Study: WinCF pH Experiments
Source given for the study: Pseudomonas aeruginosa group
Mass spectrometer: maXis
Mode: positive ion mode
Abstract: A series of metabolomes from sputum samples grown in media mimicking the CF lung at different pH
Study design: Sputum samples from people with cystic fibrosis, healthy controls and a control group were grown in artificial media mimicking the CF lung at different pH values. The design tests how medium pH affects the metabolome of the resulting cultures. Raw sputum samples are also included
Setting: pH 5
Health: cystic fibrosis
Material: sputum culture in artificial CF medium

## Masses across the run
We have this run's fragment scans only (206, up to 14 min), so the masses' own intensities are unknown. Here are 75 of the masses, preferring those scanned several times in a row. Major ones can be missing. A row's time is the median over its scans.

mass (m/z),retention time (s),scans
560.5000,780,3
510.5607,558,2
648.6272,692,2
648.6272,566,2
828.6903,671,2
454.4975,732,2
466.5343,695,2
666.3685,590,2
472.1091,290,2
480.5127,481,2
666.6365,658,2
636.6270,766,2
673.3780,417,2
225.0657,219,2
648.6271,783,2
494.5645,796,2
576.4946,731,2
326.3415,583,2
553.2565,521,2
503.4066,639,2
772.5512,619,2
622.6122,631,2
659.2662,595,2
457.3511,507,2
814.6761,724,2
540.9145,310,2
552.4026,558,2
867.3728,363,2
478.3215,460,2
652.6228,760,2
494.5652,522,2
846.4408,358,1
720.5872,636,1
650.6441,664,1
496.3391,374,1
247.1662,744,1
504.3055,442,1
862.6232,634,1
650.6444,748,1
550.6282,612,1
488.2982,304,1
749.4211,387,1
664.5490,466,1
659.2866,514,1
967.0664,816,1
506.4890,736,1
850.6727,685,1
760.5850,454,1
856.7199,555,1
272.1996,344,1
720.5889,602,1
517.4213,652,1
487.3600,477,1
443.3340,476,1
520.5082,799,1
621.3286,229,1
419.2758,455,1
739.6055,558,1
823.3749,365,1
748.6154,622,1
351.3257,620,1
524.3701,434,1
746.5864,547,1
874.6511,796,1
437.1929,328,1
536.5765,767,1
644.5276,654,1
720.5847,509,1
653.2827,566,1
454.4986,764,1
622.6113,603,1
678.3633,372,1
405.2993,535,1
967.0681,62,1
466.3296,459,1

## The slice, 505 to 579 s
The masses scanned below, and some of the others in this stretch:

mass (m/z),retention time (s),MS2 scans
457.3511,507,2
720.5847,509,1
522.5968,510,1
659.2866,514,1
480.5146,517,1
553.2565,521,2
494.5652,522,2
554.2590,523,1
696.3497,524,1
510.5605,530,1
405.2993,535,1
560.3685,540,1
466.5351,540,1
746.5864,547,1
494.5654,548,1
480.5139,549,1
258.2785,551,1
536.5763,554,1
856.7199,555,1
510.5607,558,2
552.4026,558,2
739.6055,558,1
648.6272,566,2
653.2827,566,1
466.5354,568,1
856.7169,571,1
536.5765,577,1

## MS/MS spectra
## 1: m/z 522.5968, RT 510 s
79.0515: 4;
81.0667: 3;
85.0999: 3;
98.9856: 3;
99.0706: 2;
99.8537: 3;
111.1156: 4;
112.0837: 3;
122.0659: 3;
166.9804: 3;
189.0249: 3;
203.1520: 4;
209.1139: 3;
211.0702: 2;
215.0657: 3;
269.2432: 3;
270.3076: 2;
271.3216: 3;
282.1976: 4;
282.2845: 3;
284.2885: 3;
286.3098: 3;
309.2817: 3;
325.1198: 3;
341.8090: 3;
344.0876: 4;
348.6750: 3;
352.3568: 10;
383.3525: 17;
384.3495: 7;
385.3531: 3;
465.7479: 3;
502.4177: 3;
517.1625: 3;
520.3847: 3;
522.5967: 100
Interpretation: Ion formula probably C36H76N+.

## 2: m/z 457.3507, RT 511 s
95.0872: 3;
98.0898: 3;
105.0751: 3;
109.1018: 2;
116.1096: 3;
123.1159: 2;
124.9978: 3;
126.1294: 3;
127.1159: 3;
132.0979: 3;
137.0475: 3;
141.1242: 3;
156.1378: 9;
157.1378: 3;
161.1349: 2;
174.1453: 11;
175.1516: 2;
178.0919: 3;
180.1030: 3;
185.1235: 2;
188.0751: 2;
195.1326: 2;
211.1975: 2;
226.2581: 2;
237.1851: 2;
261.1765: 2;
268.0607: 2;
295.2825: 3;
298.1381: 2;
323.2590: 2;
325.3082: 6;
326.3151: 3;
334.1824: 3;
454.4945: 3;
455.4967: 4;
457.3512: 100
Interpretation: Precursor loses C5H8O4 to 325.3082. Fragments with one fitting formula: 109.1018 C8H13+.

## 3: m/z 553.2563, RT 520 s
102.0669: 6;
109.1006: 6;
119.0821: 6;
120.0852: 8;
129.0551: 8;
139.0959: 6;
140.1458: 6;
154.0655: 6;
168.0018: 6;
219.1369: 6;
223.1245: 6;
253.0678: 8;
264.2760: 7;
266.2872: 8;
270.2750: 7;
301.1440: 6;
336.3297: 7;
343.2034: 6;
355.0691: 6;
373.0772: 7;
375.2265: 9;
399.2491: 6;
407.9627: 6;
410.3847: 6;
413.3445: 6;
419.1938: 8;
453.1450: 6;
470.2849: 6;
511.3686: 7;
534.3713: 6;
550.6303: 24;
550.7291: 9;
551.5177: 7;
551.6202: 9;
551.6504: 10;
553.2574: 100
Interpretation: Fragments with one fitting formula: 129.0551 C6H9O3+, 109.1006 C8H13+.

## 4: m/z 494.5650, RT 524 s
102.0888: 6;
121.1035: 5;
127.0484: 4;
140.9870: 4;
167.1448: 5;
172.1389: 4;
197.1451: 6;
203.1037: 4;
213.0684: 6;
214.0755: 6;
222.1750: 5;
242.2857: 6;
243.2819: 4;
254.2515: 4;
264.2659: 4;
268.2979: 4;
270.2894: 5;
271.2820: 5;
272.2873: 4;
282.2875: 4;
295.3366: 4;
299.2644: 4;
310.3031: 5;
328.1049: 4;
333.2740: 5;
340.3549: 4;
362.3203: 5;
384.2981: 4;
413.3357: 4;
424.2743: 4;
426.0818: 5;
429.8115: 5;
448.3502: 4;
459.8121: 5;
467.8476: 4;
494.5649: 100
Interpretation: Ion formula probably C34H72N+.

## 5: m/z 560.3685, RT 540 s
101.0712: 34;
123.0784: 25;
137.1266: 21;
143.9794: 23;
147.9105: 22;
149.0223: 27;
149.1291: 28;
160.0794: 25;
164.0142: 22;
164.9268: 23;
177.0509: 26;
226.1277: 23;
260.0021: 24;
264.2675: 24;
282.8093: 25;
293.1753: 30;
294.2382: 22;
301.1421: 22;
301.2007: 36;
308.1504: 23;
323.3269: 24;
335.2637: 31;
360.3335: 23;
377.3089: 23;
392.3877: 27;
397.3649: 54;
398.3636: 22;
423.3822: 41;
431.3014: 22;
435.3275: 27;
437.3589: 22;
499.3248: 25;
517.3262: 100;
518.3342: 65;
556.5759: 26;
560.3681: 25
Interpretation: A weak lead: LPE 22:0, C27H56NO7P, [M+Na]+. A better scan would help confirm this.
Annotated peaks:
123.0784: C6H12NaO+
149.0223: C8H5O3+
293.1753: C17H25O4+
294.2382: C16H33NNaO2+
397.3649: C25H49O3+
398.3636: C24H48NO3+
423.3822: C25H52NaO3+
437.3589: C25H50NaO4+
517.3262: C25H51NaO7P+ (loss of C2H5N)
560.3681: C27H56NNaO7P+ (precursor)

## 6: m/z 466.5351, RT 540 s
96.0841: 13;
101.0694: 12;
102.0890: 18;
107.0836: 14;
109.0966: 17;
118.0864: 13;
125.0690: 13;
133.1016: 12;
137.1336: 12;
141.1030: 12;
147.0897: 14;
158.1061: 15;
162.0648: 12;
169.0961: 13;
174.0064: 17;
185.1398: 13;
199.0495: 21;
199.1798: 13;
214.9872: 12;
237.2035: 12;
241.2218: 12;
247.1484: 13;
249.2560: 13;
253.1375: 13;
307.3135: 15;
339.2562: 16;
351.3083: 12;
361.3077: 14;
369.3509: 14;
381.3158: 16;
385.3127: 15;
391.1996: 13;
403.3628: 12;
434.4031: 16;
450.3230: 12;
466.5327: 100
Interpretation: Ion formula probably C32H68N+. Much of the strong signal is not assigned to this ion.

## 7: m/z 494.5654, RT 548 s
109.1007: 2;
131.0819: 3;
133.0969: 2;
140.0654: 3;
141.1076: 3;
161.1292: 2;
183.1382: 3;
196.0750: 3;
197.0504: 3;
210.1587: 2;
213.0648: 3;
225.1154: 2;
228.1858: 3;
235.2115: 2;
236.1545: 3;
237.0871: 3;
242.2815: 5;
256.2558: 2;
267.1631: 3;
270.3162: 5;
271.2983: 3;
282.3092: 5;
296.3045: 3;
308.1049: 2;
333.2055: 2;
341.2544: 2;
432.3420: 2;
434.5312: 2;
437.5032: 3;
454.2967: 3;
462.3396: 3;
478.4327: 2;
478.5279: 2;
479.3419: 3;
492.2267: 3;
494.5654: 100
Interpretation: Ion formula probably C34H72N+.

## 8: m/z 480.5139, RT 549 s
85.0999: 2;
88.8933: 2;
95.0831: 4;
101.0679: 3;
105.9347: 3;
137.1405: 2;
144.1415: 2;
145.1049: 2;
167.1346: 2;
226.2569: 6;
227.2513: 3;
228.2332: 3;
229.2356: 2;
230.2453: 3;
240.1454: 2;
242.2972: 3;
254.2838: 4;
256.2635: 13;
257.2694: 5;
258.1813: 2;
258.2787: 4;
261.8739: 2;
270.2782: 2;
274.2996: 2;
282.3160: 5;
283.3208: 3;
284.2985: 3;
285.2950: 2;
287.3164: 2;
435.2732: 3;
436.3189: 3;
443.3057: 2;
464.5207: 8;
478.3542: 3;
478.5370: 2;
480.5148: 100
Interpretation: Ion formula probably C32H66NO+.

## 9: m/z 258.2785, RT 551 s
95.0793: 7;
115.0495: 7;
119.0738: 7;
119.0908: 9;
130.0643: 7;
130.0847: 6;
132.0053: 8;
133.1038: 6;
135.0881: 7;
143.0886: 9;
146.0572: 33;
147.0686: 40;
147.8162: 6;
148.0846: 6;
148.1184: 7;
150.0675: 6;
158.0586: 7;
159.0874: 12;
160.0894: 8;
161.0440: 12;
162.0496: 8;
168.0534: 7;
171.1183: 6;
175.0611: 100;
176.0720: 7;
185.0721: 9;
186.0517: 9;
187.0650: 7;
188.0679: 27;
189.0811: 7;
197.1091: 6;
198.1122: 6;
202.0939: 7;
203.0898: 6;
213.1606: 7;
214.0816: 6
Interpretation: Unassigned.

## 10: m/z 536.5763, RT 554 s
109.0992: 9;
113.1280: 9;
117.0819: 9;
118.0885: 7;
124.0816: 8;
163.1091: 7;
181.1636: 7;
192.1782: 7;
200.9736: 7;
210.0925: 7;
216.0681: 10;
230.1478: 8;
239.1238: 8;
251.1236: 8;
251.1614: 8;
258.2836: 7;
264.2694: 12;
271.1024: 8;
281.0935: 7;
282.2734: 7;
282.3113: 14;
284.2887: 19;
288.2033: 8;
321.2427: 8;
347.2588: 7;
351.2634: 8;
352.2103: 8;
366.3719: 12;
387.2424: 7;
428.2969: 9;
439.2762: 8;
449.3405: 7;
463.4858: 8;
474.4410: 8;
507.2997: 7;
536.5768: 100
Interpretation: Ion formula probably C36H74NO+. A better scan would help confirm this.

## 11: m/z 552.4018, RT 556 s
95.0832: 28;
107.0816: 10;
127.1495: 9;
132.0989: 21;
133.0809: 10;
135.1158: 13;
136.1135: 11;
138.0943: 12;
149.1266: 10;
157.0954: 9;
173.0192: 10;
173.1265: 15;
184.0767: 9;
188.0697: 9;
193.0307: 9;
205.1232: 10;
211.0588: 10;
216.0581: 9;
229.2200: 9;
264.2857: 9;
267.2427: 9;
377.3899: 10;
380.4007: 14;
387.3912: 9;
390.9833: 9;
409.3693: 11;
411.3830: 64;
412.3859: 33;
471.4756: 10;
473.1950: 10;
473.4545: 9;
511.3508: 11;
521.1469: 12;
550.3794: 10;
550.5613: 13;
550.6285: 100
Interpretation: Ion formula probably C28H59NO7P+.

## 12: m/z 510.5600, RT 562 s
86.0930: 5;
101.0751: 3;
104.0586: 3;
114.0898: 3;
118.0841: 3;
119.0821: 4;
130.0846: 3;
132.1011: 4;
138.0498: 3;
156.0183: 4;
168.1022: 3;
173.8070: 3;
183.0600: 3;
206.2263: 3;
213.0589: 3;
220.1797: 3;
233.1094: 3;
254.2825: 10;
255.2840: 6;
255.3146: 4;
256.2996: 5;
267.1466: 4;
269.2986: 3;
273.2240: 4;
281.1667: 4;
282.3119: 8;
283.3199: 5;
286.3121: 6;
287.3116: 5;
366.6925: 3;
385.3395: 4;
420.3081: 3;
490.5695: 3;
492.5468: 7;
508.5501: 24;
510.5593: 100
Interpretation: Ion formula probably C34H72NO+.

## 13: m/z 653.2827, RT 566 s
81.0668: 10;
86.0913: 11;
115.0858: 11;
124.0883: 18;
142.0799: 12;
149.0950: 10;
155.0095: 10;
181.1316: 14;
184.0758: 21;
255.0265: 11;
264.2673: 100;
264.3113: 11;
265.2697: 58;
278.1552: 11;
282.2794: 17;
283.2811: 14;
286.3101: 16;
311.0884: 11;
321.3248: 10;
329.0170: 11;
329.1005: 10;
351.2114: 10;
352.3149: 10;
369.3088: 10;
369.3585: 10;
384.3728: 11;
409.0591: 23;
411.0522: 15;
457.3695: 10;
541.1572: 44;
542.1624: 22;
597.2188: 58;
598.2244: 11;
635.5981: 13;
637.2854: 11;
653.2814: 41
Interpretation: Precursor loses C4H8 to 597.2188. Fragments with one fitting formula: 115.0858 C5H11N2O+.

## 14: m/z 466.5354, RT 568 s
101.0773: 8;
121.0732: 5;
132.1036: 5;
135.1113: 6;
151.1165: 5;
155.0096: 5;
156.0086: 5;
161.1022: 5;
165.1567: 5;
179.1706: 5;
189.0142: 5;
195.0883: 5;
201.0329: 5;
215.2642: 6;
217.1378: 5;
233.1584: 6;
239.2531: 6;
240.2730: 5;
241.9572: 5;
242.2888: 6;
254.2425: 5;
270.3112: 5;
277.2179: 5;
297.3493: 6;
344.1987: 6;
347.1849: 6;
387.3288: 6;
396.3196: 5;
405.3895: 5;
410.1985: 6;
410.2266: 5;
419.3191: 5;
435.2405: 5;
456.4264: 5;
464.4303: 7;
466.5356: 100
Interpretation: Ion formula probably C32H68N+.

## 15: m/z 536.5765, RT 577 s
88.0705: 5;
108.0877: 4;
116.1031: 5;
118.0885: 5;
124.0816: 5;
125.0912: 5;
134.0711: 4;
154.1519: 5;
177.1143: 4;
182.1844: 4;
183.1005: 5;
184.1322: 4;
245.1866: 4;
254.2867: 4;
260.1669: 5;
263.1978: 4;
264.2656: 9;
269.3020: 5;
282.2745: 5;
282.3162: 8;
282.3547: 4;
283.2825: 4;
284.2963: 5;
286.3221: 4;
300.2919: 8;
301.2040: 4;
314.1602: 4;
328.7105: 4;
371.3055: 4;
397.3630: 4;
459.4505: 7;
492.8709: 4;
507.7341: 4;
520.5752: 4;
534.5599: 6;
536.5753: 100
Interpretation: Ion formula probably C36H74NO+.

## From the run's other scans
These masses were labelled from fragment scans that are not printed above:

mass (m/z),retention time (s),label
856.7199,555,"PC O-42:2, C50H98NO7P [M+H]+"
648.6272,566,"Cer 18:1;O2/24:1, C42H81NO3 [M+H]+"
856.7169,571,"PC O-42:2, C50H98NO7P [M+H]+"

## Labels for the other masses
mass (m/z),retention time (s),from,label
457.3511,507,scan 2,unknown
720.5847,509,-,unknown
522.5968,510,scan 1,tentatively C36H76N+
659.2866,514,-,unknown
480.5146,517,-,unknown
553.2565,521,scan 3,unknown
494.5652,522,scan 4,tentatively C34H72N+
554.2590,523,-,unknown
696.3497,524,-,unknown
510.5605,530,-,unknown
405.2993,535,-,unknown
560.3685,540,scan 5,"tentatively LPE 22:0, C27H56NO7P [M+Na]+"
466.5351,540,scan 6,tentatively C32H68N+ (the spectrum may be mixed)
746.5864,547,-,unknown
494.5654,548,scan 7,tentatively C34H72N+
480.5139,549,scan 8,tentatively C32H66NO+
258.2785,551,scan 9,unknown
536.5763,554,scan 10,tentatively C36H74NO+
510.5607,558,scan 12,tentatively C34H72NO+
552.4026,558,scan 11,tentatively C28H59NO7P+
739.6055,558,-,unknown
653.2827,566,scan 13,unknown
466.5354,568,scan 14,tentatively C32H68N+
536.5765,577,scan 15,tentatively C36H74NO+